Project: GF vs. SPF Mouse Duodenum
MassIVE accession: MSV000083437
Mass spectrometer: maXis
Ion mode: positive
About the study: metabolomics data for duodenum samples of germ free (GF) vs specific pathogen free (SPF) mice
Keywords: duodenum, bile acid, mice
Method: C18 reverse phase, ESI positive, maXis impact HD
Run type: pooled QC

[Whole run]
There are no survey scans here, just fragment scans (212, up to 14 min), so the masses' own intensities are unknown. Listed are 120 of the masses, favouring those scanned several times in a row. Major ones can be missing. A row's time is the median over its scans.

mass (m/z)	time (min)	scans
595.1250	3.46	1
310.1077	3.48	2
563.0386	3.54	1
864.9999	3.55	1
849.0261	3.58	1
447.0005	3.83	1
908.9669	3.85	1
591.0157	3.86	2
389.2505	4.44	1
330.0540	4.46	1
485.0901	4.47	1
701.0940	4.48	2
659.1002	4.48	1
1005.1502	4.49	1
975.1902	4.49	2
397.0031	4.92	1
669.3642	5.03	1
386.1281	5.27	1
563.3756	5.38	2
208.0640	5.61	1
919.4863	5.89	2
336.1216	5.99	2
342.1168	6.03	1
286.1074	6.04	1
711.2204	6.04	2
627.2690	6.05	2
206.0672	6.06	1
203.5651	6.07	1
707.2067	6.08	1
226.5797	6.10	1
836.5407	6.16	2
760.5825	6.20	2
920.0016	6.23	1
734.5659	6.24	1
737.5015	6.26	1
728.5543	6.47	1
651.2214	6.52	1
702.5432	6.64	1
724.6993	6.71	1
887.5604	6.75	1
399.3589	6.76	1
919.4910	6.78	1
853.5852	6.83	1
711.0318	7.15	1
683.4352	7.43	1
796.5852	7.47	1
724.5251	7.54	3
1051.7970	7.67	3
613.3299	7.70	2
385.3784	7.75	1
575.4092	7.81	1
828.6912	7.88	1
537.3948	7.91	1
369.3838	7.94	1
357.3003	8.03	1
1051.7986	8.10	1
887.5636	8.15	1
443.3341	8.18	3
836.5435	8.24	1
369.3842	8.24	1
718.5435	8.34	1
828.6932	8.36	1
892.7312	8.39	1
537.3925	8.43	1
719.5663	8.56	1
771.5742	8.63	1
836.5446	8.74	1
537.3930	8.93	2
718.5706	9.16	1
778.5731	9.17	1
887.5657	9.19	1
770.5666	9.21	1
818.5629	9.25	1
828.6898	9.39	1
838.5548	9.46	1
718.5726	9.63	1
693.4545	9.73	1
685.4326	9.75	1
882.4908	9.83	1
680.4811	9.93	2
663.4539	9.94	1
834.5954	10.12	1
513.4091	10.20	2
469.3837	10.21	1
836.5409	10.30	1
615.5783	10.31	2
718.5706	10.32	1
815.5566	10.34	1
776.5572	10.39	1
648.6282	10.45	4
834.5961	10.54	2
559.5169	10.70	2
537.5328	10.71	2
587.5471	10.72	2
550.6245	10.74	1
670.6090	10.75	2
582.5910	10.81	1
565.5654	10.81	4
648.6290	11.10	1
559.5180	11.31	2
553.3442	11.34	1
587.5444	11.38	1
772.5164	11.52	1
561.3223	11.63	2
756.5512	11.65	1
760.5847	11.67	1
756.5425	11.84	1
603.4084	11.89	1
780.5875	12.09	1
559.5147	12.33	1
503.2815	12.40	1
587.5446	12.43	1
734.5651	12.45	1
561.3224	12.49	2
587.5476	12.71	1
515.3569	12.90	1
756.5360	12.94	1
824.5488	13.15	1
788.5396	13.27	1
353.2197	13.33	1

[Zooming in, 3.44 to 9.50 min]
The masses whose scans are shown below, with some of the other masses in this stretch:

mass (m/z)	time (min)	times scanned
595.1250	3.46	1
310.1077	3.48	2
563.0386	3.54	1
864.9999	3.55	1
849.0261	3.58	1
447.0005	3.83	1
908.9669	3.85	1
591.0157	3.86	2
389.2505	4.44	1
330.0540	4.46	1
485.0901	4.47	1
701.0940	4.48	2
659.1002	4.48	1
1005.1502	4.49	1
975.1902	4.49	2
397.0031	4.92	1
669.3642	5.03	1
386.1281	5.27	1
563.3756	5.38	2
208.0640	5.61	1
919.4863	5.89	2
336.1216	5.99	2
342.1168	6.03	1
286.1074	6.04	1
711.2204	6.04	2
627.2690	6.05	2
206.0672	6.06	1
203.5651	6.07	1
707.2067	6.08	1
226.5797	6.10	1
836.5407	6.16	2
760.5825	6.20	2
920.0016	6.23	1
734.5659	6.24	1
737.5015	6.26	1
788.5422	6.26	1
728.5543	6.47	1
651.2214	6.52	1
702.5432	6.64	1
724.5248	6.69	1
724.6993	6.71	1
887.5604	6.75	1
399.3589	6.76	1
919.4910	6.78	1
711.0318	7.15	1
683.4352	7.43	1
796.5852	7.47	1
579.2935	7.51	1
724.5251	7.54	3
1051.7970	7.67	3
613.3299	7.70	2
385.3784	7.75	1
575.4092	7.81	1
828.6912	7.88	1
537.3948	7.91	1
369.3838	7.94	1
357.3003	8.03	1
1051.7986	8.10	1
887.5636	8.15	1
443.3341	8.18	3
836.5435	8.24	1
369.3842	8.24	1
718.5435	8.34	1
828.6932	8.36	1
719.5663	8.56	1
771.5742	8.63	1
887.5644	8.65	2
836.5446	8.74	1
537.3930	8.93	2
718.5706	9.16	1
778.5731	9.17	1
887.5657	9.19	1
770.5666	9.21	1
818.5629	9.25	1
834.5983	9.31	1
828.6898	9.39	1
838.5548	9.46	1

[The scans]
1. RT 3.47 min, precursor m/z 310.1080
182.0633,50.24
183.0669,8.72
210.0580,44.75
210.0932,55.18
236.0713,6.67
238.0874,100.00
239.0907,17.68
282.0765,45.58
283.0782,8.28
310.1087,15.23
Ion formula probably C18H16NO4+. A better scan would help confirm this.

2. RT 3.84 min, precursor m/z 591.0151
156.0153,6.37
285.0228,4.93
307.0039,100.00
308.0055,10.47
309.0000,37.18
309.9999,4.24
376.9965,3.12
Composition C20H18Cl2N8NaO4S2+; not identified further. Confidence 0.97. Class: Benzene and substituted derivatives.

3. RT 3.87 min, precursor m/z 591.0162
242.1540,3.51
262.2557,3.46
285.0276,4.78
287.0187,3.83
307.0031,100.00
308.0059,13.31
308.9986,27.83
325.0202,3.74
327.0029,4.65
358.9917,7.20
Composition C20H18Cl2N8NaO4S2+; not identified further. Confidence 0.97.

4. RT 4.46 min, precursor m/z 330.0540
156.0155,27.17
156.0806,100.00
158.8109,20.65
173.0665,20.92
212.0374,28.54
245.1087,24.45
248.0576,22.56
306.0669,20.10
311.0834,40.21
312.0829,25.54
Small ions: 156.0806 C11H10N+. Formula: undetermined. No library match.

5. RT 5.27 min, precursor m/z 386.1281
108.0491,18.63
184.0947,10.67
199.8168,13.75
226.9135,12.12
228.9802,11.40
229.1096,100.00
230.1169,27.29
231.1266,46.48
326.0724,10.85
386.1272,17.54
Ion formula probably C18H20N5O3S+. Confidence 0.58.
Peak assignments:
- 184.0947 C7H12N4O2+•
- 229.1096 C14H15NO2+•
- 230.1169 C14H16NO2+
- 326.0724 C17H14N2O3S+•
- 386.1272 C18H20N5O3S+ (precursor)
Candidates for C18H19N5O3S [M+H]+, with the chance of each:
- COc1ccc(C)c(Nc2nccnc2NS(=O)(=O)c2cccc(N)c2)c1 14%
- none of these 86%

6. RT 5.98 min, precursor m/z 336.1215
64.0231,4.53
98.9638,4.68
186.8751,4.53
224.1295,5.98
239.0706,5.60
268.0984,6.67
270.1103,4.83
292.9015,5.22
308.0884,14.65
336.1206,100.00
Composition C18H19NNaO4+; not identified further. A better scan would help confirm this.

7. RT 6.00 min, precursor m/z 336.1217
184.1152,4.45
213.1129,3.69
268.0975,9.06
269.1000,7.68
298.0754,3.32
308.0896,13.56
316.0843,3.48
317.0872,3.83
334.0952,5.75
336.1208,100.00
Ion formula probably C18H19NNaO4+. This ion alone may not settle the call.

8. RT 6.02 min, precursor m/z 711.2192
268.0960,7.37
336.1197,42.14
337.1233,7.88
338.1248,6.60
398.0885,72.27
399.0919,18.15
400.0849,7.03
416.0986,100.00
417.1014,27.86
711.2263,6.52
Candidate ion formulas, none certain: C26H39N4O19+ 0.09. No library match.

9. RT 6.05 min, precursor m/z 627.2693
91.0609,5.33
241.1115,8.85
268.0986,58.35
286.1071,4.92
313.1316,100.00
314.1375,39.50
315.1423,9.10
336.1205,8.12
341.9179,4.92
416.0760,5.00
Ion formula probably C36H39N2O8+. Confidence 0.72.
Peak assignments:
- 268.0986 C19H12N2+•
- 286.1071 C16H16NO4+
- 313.1316 C18H19NO4+•
- 416.0760 C23H14NO7+
Candidates for C36H38N2O8 [M+H]+, with the chance of each:
- CCOC(=O)C(C1=NCCCCC1)=C(O)c1ccccc1C(=O)N1CCCCC=C1C(C(=O)OCC)=C1OC(=O)c2ccccc21 15%
- CCOC(=O)C(C1=CCCCCN1C(=O)c1ccccc1C(=O)C(C(=O)OCC)C1=NCCCCC1)=C1OC(=O)c2ccccc21 11%
- none of these 74%

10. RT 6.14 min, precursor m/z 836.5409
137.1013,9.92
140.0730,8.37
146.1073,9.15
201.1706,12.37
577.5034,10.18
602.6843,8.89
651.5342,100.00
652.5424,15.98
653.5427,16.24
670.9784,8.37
phosphatidylserine; PS 40:6; C46H78NO10P; [M+H]+.
Peak assignments:
- 577.5034 C33H69O7+
- 652.5424 C39H75NO4P+

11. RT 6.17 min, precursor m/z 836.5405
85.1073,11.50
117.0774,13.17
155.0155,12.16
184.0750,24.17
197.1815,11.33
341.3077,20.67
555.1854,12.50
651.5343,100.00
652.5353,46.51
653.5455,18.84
phosphatidylserine; PS 40:6; C46H78NO10P; [M+H]+.
Peak assignments:
- 341.3077 C24H39N+•

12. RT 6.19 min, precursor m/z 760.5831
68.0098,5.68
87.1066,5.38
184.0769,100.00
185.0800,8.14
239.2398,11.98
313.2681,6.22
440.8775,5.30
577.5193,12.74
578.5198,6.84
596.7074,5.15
Composition C42H83NO8P+; not identified further.

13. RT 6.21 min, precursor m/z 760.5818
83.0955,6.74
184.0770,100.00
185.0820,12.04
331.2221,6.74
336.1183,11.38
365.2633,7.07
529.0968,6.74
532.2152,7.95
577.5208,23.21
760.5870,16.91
Composition C42H83NO8P+; not identified further.

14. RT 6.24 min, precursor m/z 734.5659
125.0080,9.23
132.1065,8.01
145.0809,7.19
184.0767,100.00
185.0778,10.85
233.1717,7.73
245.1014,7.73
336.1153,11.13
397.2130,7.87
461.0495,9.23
Ion formula probably C40H81NO8P+.

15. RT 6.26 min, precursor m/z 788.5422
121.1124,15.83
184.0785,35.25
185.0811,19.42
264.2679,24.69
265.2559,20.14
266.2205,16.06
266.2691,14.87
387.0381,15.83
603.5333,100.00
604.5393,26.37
Level 3: PS 36:2 | C42H78NO10P | [M+H]+.
Peak assignments:
- 185.0811 C9H13O4+
- 264.2679 C18H34N+
- 603.5333 C39H71O4+

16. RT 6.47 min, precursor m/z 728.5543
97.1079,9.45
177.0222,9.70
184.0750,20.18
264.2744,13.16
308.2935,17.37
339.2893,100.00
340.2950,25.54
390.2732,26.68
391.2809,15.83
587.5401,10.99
Formula: undetermined. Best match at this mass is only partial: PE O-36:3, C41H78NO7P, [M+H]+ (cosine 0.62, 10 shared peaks).

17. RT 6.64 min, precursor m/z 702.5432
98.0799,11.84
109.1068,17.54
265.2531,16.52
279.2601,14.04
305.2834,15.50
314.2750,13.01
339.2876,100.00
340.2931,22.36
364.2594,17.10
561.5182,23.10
Ion C39H77NO7P+, likely [M+NH4]+ of C39H73O7P; structure open.

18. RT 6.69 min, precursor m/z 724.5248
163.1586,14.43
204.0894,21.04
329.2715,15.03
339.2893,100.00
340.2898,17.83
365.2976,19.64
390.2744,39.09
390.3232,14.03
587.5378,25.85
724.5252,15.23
Composition C39H76NNaO7P+; not identified further. This ion alone may not settle the call. Confidence 0.94.
Peak assignments:
- 329.2715 C22H35NO+•
- 339.2893 C21H39O3+
- 390.2744 C18H42NNaO4P+
- 587.5378 C37H72NaO3+
- 724.5252 C39H76NNaO7P+ (precursor)

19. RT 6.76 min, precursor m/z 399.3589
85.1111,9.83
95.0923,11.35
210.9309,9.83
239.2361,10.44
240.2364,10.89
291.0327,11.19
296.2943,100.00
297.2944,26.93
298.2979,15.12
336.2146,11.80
Ion C23H47N2O3+, likely [M+H]+ of C23H46N2O3; structure open. A better scan would help confirm this. Confidence 0.90.
Peak assignments:
- 239.2361 C16H31O+
- 296.2943 C19H38NO+
Candidates for C23H46N2O3 [M+H]+, with the chance of each:
- pendecamaine, CCCCCCCCCCCCCCCC(=O)NCCC[N+](C)(C)CC(=O)[O-] 45%
- none of these 55%

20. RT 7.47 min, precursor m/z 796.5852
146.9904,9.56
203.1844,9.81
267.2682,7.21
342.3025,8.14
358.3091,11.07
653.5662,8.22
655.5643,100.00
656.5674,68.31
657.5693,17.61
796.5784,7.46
PE 40:4, C45H82NO8P, [M+H]+; phosphatidylethanolamine by its class-specific fragments.
Peak assignments:
- 267.2682 C18H35O+
- 358.3091 C24H40NO+
- 655.5643 C43H75O4+
- 796.5784 C45H83NO8P+ (precursor)

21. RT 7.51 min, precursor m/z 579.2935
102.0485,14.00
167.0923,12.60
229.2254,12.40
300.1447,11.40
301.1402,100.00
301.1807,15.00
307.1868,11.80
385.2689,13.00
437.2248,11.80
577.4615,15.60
Ion formula probably C32H44NaO8+. Confidence 0.58.
Peak assignments:
- 167.0923 C6H15O5+
- 301.1402 C16H22NaO4+
- 301.1807 C19H25O3+
- 307.1868 C16H28NaO4+

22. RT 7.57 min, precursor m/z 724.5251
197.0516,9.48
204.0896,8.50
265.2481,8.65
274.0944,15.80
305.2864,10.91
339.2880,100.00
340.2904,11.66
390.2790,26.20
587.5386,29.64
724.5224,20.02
Ion formula probably C41H75NO7P+. Confidence 0.58.
Peak assignments:
- 339.2880 C21H39O3+
- 390.2790 C27H36NO+
- 587.5386 C39H71O3+
- 724.5224 C41H75NO7P+ (precursor)

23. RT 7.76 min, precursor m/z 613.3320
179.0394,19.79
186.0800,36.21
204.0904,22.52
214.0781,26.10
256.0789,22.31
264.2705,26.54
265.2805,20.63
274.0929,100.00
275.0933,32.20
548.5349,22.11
Formula: undetermined. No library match.

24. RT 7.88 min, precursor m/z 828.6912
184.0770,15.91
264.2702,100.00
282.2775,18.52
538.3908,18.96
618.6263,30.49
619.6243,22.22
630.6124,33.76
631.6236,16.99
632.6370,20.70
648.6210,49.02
Ion formula probably C48H94NO9+.

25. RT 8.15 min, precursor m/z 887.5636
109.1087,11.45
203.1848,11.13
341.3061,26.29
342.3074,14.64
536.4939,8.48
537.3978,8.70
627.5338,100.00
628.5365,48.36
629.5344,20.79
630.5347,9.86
Ion C47H84O13P+, likely [M+H]+ of C47H83O13P; structure open. Confidence 0.84.
Peak assignments:
- 341.3061 C21H41O3+
- 537.3978 C28H57O9+
- 627.5338 C41H71O4+
- 629.5344 C37H73O7+

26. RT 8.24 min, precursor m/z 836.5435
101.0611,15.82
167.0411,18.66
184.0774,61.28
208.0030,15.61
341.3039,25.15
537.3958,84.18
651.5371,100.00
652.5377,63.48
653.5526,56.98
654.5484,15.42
Level 3: PS 40:6 | C46H78NO10P | [M+H]+.
Peak assignments:
- 341.3039 C21H41O3+
- 537.3958 C35H53O4+
- 651.5371 C43H71O4+
- 653.5526 C43H73O4+
- 654.5484 C42H72NO4+

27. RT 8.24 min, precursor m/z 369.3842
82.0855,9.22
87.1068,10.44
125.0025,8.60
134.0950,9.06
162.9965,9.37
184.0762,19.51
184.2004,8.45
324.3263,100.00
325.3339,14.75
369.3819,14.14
Ion C23H49N2O+, likely [M+H]+ of C23H48N2O; structure open. Confidence 0.87.
Peak assignments:
- 324.3263 C21H42NO+
- 369.3819 C23H49N2O+ (precursor)
Candidates for C23H48N2O [M+H]+, with the chance of each:
- Stearamidopropyl dimethylamine, CCCCCCCCCCCCCCCCCC(=O)NCCCN(C)C 46%
- N-[3-(dimethylamino)propyl]-16-methylheptadecanamide, CC(C)CCCCCCCCCCCCCCC(=O)NCCCN(C)C 11%
- N-[1-(dimethylamino)propan-2-yl]octadecanamide, CCCCCCCCCCCCCCCCCC(=O)NC(C)CN(C)C 6%
- none of these 37%

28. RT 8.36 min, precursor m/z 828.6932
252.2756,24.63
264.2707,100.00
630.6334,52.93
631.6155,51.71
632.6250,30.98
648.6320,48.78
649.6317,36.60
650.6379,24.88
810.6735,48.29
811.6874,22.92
Composition C48H94NO9+; not identified further.

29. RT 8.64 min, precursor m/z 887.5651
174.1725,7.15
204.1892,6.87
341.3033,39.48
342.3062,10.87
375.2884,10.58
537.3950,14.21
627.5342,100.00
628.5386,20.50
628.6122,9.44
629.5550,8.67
Ion C47H84O13P+, likely [M+H]+ of C47H83O13P; structure open. Confidence 0.84.
Peak assignments:
- 375.2884 C24H39O3+
- 627.5342 C41H71O4+

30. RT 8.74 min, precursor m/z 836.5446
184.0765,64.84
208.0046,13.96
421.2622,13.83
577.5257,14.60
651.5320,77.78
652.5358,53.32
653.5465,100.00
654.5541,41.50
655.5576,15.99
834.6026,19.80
Fragments are those of a phosphatidylserine. Mass fits PS 40:6, C46H78NO10P, as [M+H]+.
Peak assignments:
- 184.0765 C12H10NO+
- 421.2622 C27H35NO3+•

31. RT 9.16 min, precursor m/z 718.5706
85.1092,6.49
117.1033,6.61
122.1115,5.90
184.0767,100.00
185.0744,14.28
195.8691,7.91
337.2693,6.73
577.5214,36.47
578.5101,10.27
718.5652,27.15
Ion formula probably C40H81NO7P+.

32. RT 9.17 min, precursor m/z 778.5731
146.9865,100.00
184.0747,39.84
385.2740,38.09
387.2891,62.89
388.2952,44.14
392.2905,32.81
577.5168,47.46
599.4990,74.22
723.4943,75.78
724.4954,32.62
Ion formula probably C45H81NO7P+.

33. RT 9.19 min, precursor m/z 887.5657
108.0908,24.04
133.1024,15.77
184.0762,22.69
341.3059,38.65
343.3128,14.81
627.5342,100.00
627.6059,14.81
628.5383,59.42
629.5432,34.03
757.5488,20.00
Ion C47H84O13P+, likely [M+H]+ of C47H83O13P; structure open. Confidence 0.75.
Peak assignments:
- 341.3059 C21H41O3+
- 627.5342 C41H71O4+
- 627.6059 C43H79O2+

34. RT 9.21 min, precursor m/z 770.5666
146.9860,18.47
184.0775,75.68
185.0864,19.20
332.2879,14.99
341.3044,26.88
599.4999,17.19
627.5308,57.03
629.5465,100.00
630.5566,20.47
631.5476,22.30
Ion formula probably C43H81NO8P+.

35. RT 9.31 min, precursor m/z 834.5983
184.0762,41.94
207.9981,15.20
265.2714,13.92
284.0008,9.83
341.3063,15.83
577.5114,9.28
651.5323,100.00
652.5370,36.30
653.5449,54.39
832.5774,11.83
A weak lead: PC 40:6, C48H84NO8P, [M+H]+. Confidence 0.62.
Peak assignments:
- 184.0762 C12H10NO+
- 341.3063 C21H41O3+

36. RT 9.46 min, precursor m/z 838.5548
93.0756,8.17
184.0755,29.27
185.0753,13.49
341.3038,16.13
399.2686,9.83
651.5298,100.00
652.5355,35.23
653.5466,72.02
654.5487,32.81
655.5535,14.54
[M+H]+ of PS 40:5, C46H80NO10P (rule-based lipid annotation).
Peak assignments:
- 341.3038 C21H41O3+
- 399.2686 C29H35O+
- 651.5298 C36H76O7P+

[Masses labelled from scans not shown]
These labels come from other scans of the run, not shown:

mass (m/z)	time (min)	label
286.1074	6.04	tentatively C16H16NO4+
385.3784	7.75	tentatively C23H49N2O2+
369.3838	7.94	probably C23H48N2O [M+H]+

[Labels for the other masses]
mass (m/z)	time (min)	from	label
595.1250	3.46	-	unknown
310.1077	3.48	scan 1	tentatively C18H16NO4+
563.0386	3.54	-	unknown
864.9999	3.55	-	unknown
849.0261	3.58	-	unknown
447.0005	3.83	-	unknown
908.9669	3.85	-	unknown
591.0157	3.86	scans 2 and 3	C20H18Cl2N8NaO4S2+
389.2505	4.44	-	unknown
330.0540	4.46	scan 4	unknown
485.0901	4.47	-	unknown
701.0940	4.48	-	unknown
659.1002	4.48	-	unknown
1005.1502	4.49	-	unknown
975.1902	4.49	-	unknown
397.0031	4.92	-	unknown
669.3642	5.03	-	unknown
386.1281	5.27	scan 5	tentatively C18H20N5O3S+
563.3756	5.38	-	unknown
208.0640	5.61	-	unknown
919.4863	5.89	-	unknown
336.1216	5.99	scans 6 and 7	probably C18H19NNaO4+
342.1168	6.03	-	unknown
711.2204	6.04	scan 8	unknown
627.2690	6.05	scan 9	tentatively C36H39N2O8+
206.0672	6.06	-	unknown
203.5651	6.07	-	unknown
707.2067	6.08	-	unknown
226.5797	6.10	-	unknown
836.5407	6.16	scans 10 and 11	PS 40:6, C46H78NO10P [M+H]+
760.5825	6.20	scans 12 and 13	probably C42H83NO8P+
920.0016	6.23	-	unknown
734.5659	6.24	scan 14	tentatively C40H81NO8P+
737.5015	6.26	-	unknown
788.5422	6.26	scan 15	PS 36:2, C42H78NO10P [M+H]+
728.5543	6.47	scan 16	unknown
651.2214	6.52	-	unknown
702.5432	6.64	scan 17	probably C39H73O7P [M+NH4]+
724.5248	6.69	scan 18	probably C39H76NNaO7P+
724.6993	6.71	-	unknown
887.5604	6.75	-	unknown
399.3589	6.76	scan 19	probably C23H46N2O3 [M+H]+
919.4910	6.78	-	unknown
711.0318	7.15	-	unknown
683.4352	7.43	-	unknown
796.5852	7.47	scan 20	PE 40:4, C45H82NO8P [M+H]+
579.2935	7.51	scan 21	tentatively C32H44NaO8+
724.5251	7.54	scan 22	tentatively C41H75NO7P+
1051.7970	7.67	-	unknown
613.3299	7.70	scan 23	unknown
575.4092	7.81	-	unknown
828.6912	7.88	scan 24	tentatively C48H94NO9+
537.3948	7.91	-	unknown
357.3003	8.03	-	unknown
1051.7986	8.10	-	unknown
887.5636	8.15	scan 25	probably C47H83O13P [M+H]+
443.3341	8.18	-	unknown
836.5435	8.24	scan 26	PS 40:6, C46H78NO10P [M+H]+
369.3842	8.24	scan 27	probably C23H48N2O [M+H]+
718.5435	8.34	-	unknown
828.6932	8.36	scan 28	probably C48H94NO9+
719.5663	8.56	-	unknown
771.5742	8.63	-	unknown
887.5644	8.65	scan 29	probably C47H83O13P [M+H]+
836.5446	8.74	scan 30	PS 40:6, C46H78NO10P [M+H]+
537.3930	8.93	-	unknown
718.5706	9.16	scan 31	tentatively C40H81NO7P+
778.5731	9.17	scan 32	tentatively C45H81NO7P+
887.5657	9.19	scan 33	probably C47H83O13P [M+H]+
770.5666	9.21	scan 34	tentatively C43H81NO8P+
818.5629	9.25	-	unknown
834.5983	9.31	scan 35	tentatively PC 40:6, C48H84NO8P [M+H]+
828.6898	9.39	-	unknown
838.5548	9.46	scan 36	PS 40:5, C46H80NO10P [M+H]+